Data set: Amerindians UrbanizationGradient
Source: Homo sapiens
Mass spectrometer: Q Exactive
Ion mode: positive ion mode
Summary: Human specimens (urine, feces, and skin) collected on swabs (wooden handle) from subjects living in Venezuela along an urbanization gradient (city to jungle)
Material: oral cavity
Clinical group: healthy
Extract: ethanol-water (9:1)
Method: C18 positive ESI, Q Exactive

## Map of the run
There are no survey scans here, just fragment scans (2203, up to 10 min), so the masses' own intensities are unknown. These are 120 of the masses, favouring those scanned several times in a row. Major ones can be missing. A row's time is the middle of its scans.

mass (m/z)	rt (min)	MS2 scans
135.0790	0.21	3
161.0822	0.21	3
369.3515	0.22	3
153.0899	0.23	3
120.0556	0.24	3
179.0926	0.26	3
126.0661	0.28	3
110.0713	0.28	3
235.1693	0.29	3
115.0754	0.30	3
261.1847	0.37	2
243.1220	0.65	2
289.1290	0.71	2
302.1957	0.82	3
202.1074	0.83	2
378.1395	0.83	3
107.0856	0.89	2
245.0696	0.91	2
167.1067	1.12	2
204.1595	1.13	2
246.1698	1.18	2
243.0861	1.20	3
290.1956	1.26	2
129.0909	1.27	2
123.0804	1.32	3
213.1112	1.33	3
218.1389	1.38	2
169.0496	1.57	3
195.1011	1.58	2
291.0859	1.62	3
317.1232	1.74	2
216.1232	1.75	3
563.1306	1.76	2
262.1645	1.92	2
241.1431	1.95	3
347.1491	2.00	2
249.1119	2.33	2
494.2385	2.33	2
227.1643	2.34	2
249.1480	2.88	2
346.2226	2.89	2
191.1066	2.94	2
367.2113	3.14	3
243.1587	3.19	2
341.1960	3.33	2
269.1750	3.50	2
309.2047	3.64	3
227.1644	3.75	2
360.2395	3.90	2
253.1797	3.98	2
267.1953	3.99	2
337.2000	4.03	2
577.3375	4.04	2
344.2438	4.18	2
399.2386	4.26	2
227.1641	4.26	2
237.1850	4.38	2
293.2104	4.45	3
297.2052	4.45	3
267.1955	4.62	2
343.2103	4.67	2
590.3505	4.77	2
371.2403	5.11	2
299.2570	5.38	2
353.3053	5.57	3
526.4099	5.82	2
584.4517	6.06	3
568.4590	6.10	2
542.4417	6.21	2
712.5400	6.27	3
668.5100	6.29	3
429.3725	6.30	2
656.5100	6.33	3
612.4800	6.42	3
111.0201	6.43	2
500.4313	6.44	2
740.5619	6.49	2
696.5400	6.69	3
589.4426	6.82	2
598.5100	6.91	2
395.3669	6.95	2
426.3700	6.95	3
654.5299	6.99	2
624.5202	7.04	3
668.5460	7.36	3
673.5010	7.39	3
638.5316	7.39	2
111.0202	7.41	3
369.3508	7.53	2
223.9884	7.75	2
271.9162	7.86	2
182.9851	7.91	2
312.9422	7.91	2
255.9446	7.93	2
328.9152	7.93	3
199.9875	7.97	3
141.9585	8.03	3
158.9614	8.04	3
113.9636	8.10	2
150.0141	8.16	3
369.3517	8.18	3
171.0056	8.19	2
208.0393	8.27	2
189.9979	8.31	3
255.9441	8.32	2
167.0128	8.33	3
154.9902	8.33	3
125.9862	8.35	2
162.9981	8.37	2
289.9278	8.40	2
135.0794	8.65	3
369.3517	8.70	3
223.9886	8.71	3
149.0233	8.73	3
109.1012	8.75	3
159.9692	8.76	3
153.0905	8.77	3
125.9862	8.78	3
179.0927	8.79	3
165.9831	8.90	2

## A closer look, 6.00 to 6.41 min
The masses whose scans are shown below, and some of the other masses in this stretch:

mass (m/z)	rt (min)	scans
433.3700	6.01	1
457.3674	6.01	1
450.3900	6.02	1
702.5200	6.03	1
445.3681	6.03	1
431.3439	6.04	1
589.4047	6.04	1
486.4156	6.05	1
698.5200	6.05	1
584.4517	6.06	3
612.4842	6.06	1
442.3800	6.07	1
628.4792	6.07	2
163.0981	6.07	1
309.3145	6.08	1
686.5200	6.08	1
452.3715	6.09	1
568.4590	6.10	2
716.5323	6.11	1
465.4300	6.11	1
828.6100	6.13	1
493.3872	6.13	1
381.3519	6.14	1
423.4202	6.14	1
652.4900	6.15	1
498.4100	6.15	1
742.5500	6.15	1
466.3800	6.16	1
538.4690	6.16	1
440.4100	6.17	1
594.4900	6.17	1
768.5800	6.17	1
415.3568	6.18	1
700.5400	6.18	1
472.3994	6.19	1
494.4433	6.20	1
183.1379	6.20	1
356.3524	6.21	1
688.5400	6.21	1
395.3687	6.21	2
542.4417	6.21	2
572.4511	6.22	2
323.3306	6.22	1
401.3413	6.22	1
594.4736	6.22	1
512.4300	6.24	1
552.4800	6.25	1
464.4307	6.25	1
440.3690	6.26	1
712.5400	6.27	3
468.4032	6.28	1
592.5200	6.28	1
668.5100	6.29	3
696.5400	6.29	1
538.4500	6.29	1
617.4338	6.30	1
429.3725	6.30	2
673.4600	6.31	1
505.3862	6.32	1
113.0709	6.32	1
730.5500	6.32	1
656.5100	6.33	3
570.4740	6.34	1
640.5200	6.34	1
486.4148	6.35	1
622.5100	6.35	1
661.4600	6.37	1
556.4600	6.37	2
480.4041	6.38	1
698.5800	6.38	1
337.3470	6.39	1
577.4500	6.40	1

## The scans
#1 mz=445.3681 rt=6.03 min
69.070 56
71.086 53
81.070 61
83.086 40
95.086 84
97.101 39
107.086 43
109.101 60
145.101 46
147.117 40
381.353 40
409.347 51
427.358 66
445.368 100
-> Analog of cholestan-6-oxo-3,5-diol (LMST01010126) (CC(C)CCCC(C)C1CCC2C3CC(=O)C4(O)CC(O)CCC4(C)C3CCC12C); mass difference +26.0157, +C2H2. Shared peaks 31, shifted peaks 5. So [M+H]+ of C29H48O3. Probably C2H2 more (two carbons and a double bond); the site is not known. The link is tentative.
Peaks: 69.070: C5H9+ | 71.086: C5H11+ | 81.070: C6H9+ | 83.086: C6H11+ | 95.086: C7H11+ | 97.101: C7H13+ | 107.086: C8H11+ | 109.101: C8H13+ | 145.101: C11H13+ | 147.117: C11H15+ | 381.353: C28H45+ loss of CH2O2 + H2O | 409.347: C29H45O+ loss of 2 H2O | 427.358: C29H47O2+ loss of H2O | 445.368: C29H49O3+ precursor

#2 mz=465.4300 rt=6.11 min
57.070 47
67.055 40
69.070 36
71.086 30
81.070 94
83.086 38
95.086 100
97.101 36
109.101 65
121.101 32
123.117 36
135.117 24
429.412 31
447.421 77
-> The ion is C30H57O3+. A better scan would help confirm this.
Peaks: 57.070: C4H9+ | 67.055: C5H7+ | 69.070: C5H9+ | 71.086: C5H11+ | 81.070: C6H9+ | 83.086: C6H11+ | 95.086: C7H11+ | 97.101: C7H13+ | 109.101: C8H13+ | 123.117: C9H15+ | 135.117: C10H15+ | 447.421: C30H55O2+ loss of H2O

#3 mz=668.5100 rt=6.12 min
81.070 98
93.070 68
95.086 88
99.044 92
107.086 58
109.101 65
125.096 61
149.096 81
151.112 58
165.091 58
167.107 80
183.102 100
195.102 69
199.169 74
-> C38H70NO8+; most likely C38H66O8 as [M+NH4]+. No structure assigned.
Peaks: 81.070: C6H9+ | 93.070: C7H9+ | 95.086: C7H11+ | 99.044: C5H7O2+ | 107.086: C8H11+ | 109.101: C8H13+ | 151.112: C10H15O+ | 165.091: C10H13O2+ | 167.107: C10H15O2+ | 183.102: C10H15O3+ | 195.102: C11H15O3+ | 199.169: C12H23O2+

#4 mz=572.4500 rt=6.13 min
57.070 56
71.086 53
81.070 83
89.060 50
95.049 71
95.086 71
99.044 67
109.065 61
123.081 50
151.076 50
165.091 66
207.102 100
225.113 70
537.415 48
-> Ion formula probably C32H62NO7+.
Peaks: 57.070: C4H9+ | 71.086: C5H11+ | 81.070: C6H9+ | 95.049: C6H7O+ | 95.086: C7H11+ | 99.044: C5H7O2+ | 109.065: C7H9O+ | 151.076: C9H11O2+ | 165.091: C10H13O2+ | 207.102: C12H15O3+ | 225.113: C12H17O4+ | 537.415: C32H57O6+ loss of H2O + NH3

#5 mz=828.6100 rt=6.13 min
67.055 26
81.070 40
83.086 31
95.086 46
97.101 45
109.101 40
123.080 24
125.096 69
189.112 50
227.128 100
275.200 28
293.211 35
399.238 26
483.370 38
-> Fragments with one fitting formula: 109.101 C8H13+, 97.101 C7H13+, 95.086 C7H11+, 83.086 C6H11+, 81.070 C6H9+, 67.055 C5H7+.

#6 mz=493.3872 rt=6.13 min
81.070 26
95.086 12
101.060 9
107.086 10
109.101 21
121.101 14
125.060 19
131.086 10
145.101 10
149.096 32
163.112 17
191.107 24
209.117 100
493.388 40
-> Candidate ion formulas, none certain: C30H53O5+ 0.71. If right, neutral C30H52O5, [M+H]+. Assuming C30H53O5+: assigned product ions: 209.117 C12H17O3+, 191.107 C12H15O2+, 163.112 C11H15O+, 145.101 C11H13+, 131.086 C10H11+, 125.060 C7H9O2+, 109.101 C8H13+, 107.086 C8H11+, 101.060 C5H9O2+, 95.086 C7H11+, 81.070 C6H9+.

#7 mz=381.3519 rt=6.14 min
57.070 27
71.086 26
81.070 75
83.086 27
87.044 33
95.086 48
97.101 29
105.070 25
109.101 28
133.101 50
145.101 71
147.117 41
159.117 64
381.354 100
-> C28H45+; most likely C28H48O2 as [M+H-2H2O]+. No structure assigned.
Peaks: 57.070: C4H9+ | 71.086: C5H11+ | 81.070: C6H9+ | 83.086: C6H11+ | 95.086: C7H11+ | 97.101: C7H13+ | 105.070: C8H9+ | 109.101: C8H13+ | 145.101: C11H13+ | 147.117: C11H15+ | 159.117: C12H15+ | 381.354: C28H45+ precursor

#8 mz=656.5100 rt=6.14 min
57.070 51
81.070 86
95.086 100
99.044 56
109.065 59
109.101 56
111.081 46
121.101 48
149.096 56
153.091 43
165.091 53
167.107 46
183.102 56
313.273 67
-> C37H70NO8+; most likely C37H66O8 as [M+NH4]+. No structure assigned. Likely class: Fatty Acyls.
Ranked candidates for C37H66O8 [M+NH4]+: Bullatalicin, CCCCCCCCCCC(O)C1CCC(C(O)CCC(O)C2CCC(CCCCCCCC(O)CC3=CC(C)OC3=O)O2)O1: 0.16 | Squamostatin-A, CCCCCCC(O)CCCC(O)C1CCC(C(O)CCC(O)C2CCC(CCCCCCCCCC3=CC(C)OC3=O)O2)O1: 0.05 | 10-Hydroxyasimicin, CCCCCCCCCCC(O)C1CCC(C2CCC(C(O)CCCCC(O)CCCCCC(O)CC3=CC(C)OC3=O)O2)O1: 0.04 | CCCCCCCCC(O)CCC(O)CCC(O)C1CCC(C2CCC(CCCCCCCC(O)CC3=CC(C)OC3=O)O2)O1: 0.04 | Purpurediolin, CCCCCC(O)C(O)CCCC(O)C1CCC(C2CCC(C(O)CCCCCCCCCCCCC3=CC(C)OC3=O)O2)O1: 0.03 | none of these: 0.68
Peaks: 57.070: C4H9+ | 81.070: C6H9+ | 95.086: C7H11+ | 99.044: C5H7O2+ | 109.065: C7H9O+ | 109.101: C8H13+ | 111.081: C7H11O+ | 153.091: C9H13O2+ | 165.091: C10H13O2+ | 167.107: C10H15O2+ | 183.102: C10H15O3+ | 313.273: C19H37O3+

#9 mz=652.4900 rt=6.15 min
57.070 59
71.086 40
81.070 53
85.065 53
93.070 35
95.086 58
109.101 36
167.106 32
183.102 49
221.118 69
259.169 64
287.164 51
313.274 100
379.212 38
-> Candidate ion formulas, none certain: C34H71NO8P+ 0.22. Fragments with one fitting formula: 109.101 C8H13+, 95.086 C7H11+, 93.070 C7H9+, 81.070 C6H9+, 71.086 C5H11+, 57.070 C4H9+.

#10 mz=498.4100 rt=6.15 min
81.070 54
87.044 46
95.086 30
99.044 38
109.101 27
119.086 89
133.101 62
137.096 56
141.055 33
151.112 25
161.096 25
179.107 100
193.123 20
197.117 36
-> Fragments with one fitting formula: 119.086 C9H11+, 109.101 C8H13+, 95.086 C7H11+, 87.044 C4H7O2+, 81.070 C6H9+.

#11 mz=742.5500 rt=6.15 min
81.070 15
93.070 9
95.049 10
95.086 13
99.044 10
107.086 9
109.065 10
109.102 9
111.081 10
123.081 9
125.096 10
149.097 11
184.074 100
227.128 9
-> Fragments with one fitting formula: 109.102 C8H13+, 107.086 C8H11+, 95.086 C7H11+, 93.070 C7H9+, 81.070 C6H9+.

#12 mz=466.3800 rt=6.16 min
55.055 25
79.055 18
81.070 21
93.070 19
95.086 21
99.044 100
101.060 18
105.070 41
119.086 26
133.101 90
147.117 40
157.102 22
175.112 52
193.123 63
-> Candidate ion formulas, none certain: C28H53NO2P+ 0.23. Fragments with one fitting formula: 157.102 C12H13+, 147.117 C11H15+, 119.086 C9H11+, 105.070 C8H9+, 95.086 C7H11+, 93.070 C7H9+, 81.070 C6H9+, 79.055 C6H7+, 55.055 C4H7+.

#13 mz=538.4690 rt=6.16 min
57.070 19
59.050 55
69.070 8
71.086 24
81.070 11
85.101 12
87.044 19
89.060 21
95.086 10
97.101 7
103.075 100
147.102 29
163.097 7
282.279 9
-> C29H64NO7+; most likely C29H60O7 as [M+NH4]+. No structure assigned. A better scan would help confirm this.
Ranked candidates for C29H60O7 [M+NH4]+: CCCCCCCCCCCCCCCOCC(C)OCC(C)OCCOCCOCCOCCO: 0.26 | CCCCCCCCCCCCCCOCC(C)OCC(C)OCC(C)OCCOCCOCCO: 0.06 | CCCCCCCCCCCCCOCC(C)OCC(C)OCC(C)OCC(C)OCCOCCO: 0.04 | none of these: 0.64
Peaks: 57.070: C4H9+ | 59.050: C3H7O+ | 69.070: C5H9+ | 71.086: C5H11+ | 81.070: C6H9+ | 85.101: C6H13+ | 87.044: C4H7O2+ | 95.086: C7H11+ | 97.101: C7H13+ | 103.075: C5H11O2+ | 147.102: C7H15O3+ | 163.097: C7H15O4+ | 282.279: C18H36NO+

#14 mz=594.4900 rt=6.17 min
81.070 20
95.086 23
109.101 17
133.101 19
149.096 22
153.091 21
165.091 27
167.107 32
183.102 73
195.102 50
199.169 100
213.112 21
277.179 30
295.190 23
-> Candidate ion formulas, none certain: C32H68NO8+ 0.23. Fragments with one fitting formula: 109.101 C8H13+, 95.086 C7H11+, 81.070 C6H9+.

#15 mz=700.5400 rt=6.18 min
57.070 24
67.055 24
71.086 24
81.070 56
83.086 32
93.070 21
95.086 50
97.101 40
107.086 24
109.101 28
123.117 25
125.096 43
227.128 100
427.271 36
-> Candidate ion formulas, none certain: C39H74NO9+ 0.17. Fragments with one fitting formula: 123.117 C9H15+, 109.101 C8H13+, 107.086 C8H11+, 97.101 C7H13+, 95.086 C7H11+, 93.070 C7H9+, 83.086 C6H11+, 81.070 C6H9+, 71.086 C5H11+, 67.055 C5H7+, 57.070 C4H9+.

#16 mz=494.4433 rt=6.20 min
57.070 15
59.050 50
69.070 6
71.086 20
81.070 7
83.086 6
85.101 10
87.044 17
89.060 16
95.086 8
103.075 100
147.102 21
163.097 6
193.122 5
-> C27H60NO6+; most likely C27H56O6 as [M+NH4]+. No structure assigned.
Ranked candidates for C27H56O6 [M+NH4]+: CCCCCCCCCCCCCCCCOCCOCCOCCOCCOCCOC: 0.35 | CCCCCCCCCCCCCCCCOCC(COCCOCCOCCOC)OC (in silico): 0.03 | none of these: 0.62
Peaks: 57.070: C4H9+ | 59.050: C3H7O+ | 69.070: C5H9+ | 71.086: C5H11+ | 81.070: C6H9+ | 83.086: C6H11+ | 85.101: C6H13+ | 87.044: C4H7O2+ | 95.086: C7H11+ | 103.075: C5H11O2+ | 147.102: C7H15O3+ | 163.097: C7H15O4+ | 193.122: C12H17O2+

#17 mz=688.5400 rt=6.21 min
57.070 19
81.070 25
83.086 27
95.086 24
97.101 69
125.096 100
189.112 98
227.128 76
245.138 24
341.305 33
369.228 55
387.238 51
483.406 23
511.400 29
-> Ion formula probably C38H74NO9+.
Peaks: 57.070: C4H9+ | 81.070: C6H9+ | 83.086: C6H11+ | 95.086: C7H11+ | 97.101: C7H13+ | 189.112: C9H17O4+ | 227.128: C12H19O4+ | 245.138: C12H21O5+ | 341.305: C21H41O3+ | 369.228: C20H33O6+ | 387.238: C20H35O7+ | 483.406: C29H55O5+ | 511.400: C30H55O6+

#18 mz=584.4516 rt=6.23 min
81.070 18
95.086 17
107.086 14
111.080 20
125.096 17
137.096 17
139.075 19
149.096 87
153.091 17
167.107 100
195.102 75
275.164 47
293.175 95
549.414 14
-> Ion formula probably C33H62NO7+.
Peaks: 81.070: C6H9+ | 95.086: C7H11+ | 107.086: C8H11+ | 111.080: C7H11O+ | 137.096: C9H13O+ | 139.075: C8H11O2+ | 153.091: C9H13O2+ | 167.107: C10H15O2+ | 195.102: C11H15O3+ | 275.164: C17H23O3+ | 293.175: C17H25O4+ | 549.414: C33H57O6+ loss of H2O + NH3

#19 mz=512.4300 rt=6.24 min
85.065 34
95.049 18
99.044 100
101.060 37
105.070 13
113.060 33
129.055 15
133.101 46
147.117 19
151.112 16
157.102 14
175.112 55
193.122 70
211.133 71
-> C30H58NO5+; most likely C30H54O5 as [M+NH4]+. No structure assigned.
Peaks: 85.065: C5H9O+ | 95.049: C6H7O+ | 99.044: C5H7O2+ | 101.060: C5H9O2+ | 105.070: C8H9+ | 113.060: C6H9O2+ | 129.055: C6H9O3+ | 147.117: C11H15+ | 151.112: C10H15O+ | 157.102: C12H13+ | 175.112: C12H15O+ | 193.122: C12H17O2+ | 211.133: C12H19O3+

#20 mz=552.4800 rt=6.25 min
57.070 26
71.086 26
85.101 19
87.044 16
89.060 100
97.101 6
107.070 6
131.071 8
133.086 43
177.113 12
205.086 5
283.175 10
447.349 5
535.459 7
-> Tentatively CCCCCCCCCCCCCCCCCCOCCOCCOCCOCCOCCOCCO or a related isomer (C30H62O7, [M+NH4]+). Likely class: Organooxygen compounds.
Peaks: 57.070: C4H9+ | 71.086: C5H11+ | 85.101: C6H13+ | 87.044: C4H7O2+ | 97.101: C7H13+ | 107.070: C4H11O3+ | 131.071: C6H11O3+ | 283.175: C12H27O7+ | 535.459: C30H63O7+ loss of NH3

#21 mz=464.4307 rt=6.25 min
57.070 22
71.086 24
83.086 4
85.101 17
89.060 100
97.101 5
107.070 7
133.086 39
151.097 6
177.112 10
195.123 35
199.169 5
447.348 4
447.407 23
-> Tentatively 2-[2-[2-(2-octadecoxyethoxy)ethoxy]ethoxy]ethanol, CCCCCCCCCCCCCCCCCCOCCOCCOCCOCCO or a related isomer (C26H54O5, [M+NH4]+).
Peaks: 57.070: C4H9+ | 71.086: C5H11+ | 83.086: C6H11+ | 85.101: C6H13+ | 97.101: C7H13+ | 107.070: C4H11O3+ | 151.097: C6H15O4+ | 195.123: C8H19O5+ | 199.169: C12H23O2+ | 447.407: C26H55O5+ loss of NH3

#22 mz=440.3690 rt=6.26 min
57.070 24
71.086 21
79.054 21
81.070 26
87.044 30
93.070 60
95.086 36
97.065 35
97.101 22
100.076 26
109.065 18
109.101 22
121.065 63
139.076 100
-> Fragments with one fitting formula: 109.101 C8H13+, 97.101 C7H13+, 95.086 C7H11+, 93.070 C7H9+, 87.044 C4H7O2+, 81.070 C6H9+, 79.054 C6H7+, 71.086 C5H11+, 57.070 C4H9+.

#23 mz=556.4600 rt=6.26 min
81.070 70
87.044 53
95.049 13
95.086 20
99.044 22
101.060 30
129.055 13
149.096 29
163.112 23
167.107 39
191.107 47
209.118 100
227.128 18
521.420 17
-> C32H62NO6+; most likely C32H58O6 as [M+NH4]+. No structure assigned.
Peaks: 81.070: C6H9+ | 87.044: C4H7O2+ | 95.049: C6H7O+ | 95.086: C7H11+ | 99.044: C5H7O2+ | 101.060: C5H9O2+ | 129.055: C6H9O3+ | 163.112: C11H15O+ | 167.107: C10H15O2+ | 191.107: C12H15O2+ | 209.118: C12H17O3+ | 227.128: C12H19O4+ | 521.420: C32H57O5+ loss of H2O + NH3

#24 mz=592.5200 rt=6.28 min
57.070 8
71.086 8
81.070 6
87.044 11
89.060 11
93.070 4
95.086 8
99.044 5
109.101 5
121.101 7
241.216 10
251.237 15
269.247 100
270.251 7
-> Fragments with one fitting formula: 95.086 C7H11+, 89.060 C4H9O2+, 87.044 C4H7O2+, 81.070 C6H9+, 71.086 C5H11+, 57.070 C4H9+.

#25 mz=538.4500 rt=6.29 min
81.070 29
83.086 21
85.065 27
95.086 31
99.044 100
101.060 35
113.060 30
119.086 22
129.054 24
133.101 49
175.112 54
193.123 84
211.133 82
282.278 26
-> Ion formula probably C32H60NO5+. A better scan would help confirm this.
Peaks: 81.070: C6H9+ | 83.086: C6H11+ | 85.065: C5H9O+ | 95.086: C7H11+ | 99.044: C5H7O2+ | 101.060: C5H9O2+ | 113.060: C6H9O2+ | 119.086: C9H11+ | 129.054: C6H9O3+ | 175.112: C12H15O+ | 193.123: C12H17O2+ | 211.133: C12H19O3+ | 282.278: C18H36NO+

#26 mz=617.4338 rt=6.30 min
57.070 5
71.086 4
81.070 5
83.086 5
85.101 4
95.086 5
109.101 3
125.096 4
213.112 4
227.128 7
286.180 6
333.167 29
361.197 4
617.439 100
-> Fragments with one fitting formula: 109.101 C8H13+, 95.086 C7H11+, 85.101 C6H13+, 83.086 C6H11+, 81.070 C6H9+, 71.086 C5H11+, 57.070 C4H9+.

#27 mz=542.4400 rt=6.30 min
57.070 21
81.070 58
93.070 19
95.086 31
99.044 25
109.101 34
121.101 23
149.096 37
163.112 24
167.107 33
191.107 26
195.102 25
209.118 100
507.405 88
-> C31H60NO6+; most likely C31H56O6 as [M+NH4]+. No structure assigned. A better scan would help confirm this.
Peaks: 57.070: C4H9+ | 81.070: C6H9+ | 93.070: C7H9+ | 95.086: C7H11+ | 99.044: C5H7O2+ | 109.101: C8H13+ | 163.112: C11H15O+ | 167.107: C10H15O2+ | 191.107: C12H15O2+ | 195.102: C11H15O3+ | 209.118: C12H17O3+ | 507.405: C31H55O5+ loss of H2O + NH3

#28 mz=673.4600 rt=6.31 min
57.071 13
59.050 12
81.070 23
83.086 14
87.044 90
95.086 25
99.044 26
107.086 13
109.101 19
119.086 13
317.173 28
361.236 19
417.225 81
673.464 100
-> Appears at about the same time as scan 3, and together they fit one molecule, C38H66O8, as [M+NH4]+ there and [M+Na]+ here. That would make the ion C38H66NaO8+.
Peaks: 57.071: C4H9+ | 59.050: C3H7O+ | 81.070: C6H9+ | 83.086: C6H11+ | 87.044: C4H7O2+ | 95.086: C7H11+ | 99.044: C5H7O2+ | 107.086: C8H11+ | 109.101: C8H13+ | 119.086: C9H11+ | 417.225: C22H34NaO6+ | 673.464: C38H66NaO8+ precursor

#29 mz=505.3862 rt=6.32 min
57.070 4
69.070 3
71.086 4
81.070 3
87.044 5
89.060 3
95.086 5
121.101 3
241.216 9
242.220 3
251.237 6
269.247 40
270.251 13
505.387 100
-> Fragments with one fitting formula: 95.086 C7H11+, 89.060 C4H9O2+, 87.044 C4H7O2+, 81.070 C6H9+, 71.086 C5H11+, 69.070 C5H9+, 57.070 C4H9+.

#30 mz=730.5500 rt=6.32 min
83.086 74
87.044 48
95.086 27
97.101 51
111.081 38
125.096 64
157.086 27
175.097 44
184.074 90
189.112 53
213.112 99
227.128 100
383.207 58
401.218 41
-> Fragments with one fitting formula: 97.101 C7H13+, 95.086 C7H11+, 87.044 C4H7O2+, 83.086 C6H11+.

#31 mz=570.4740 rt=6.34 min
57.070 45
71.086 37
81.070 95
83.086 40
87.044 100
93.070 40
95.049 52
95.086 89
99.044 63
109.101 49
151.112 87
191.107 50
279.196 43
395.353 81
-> Candidate ion formulas, none certain: C33H64NO6+ 0.76. Assuming C33H64NO6+: fragments: 395.353 C25H47O3+, 279.196 C17H27O3+, 191.107 C12H15O2+, 151.112 C10H15O+, 109.101 C8H13+, 99.044 C5H7O2+, 95.086 C7H11+, 95.049 C6H7O+, 93.070 C7H9+, 87.044 C4H7O2+, 83.086 C6H11+, 81.070 C6H9+, 71.086 C5H11+, 57.070 C4H9+.

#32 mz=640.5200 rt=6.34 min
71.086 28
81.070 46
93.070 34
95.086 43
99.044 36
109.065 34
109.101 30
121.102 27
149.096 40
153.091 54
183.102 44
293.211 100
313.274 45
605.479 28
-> Fragments with one fitting formula: 109.101 C8H13+, 95.086 C7H11+, 93.070 C7H9+, 81.070 C6H9+, 71.086 C5H11+.

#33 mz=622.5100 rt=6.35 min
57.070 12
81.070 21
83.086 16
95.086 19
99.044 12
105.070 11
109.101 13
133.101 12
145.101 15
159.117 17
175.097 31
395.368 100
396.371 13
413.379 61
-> Fragments with one fitting formula: 159.117 C12H15+, 145.101 C11H13+, 109.101 C8H13+, 105.070 C8H9+, 99.044 C5H7O2+, 95.086 C7H11+, 83.086 C6H11+, 81.070 C6H9+, 57.070 C4H9+.

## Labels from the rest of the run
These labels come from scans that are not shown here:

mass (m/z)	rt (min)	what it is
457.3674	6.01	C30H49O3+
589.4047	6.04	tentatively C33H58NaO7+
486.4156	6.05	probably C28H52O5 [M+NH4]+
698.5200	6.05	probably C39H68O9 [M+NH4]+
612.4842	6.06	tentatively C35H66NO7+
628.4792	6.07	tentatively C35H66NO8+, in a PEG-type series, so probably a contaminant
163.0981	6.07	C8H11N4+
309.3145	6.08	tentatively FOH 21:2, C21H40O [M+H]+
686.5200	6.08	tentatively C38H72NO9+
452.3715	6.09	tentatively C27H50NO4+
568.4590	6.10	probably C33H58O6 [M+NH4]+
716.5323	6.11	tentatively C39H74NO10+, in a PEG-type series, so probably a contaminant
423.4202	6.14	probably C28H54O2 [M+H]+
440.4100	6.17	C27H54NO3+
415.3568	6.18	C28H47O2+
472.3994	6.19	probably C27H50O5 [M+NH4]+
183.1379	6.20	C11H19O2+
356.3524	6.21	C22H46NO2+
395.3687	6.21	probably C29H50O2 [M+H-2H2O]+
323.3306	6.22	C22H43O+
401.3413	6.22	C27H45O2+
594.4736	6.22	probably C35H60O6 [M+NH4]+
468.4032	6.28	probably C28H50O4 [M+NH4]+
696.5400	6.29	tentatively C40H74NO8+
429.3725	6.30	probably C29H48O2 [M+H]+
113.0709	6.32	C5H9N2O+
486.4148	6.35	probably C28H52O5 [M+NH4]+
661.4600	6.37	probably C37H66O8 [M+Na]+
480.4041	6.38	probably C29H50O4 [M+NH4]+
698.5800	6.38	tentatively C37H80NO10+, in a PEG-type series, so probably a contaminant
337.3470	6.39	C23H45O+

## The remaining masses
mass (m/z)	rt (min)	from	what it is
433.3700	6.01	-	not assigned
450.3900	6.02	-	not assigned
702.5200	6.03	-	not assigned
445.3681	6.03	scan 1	probably C29H48O3 [M+H]+
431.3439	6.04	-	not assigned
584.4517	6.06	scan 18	tentatively C33H62NO7+, in a PEG-type series, so probably a contaminant
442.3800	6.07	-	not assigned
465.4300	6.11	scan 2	probably C30H57O3+
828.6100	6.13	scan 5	not assigned
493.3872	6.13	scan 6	not assigned
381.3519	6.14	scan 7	probably C28H48O2 [M+H-2H2O]+
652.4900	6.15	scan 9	not assigned
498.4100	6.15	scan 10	not assigned
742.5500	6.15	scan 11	not assigned
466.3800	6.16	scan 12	not assigned
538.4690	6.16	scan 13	probably C29H60O7 [M+NH4]+
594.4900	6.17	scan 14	not assigned
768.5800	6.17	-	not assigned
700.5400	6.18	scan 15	not assigned
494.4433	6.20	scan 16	probably C27H56O6 [M+NH4]+
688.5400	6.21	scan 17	tentatively C38H74NO9+
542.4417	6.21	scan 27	probably C31H56O6 [M+NH4]+
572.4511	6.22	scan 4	tentatively C32H62NO7+
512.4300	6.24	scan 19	probably C30H54O5 [M+NH4]+
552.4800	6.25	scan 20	tentatively CCCCCCCCCCCCCCCCCCOCCOCCOCCOCCOCCOCCO or an isomer, C30H62O7 [M+NH4]+, usually a lab contaminant
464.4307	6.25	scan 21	tentatively 2-[2-[2-(2-octadecoxyethoxy)ethoxy]ethoxy]ethanol or an isomer, C26H54O5 [M+NH4]+, usually a lab contaminant
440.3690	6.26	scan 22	not assigned
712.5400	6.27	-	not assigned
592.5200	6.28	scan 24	not assigned
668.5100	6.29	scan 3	probably C38H66O8 [M+NH4]+
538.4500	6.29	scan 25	tentatively C32H60NO5+
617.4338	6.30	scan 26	not assigned
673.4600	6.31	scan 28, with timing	probably [M+Na]+ of the molecule that gives 668.5100 (C38H66O8)
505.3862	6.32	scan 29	not assigned
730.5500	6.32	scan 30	not assigned
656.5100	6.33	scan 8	probably C37H66O8 [M+NH4]+
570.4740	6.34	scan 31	not assigned
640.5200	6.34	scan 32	not assigned
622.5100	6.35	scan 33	not assigned
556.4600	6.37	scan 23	probably C32H58O6 [M+NH4]+
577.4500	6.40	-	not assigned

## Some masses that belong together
- At 6.29 min, 2 masses probably come from one molecule, C38H66O8: 668.5100 [M+NH4]+ and 673.4600 [M+Na]+.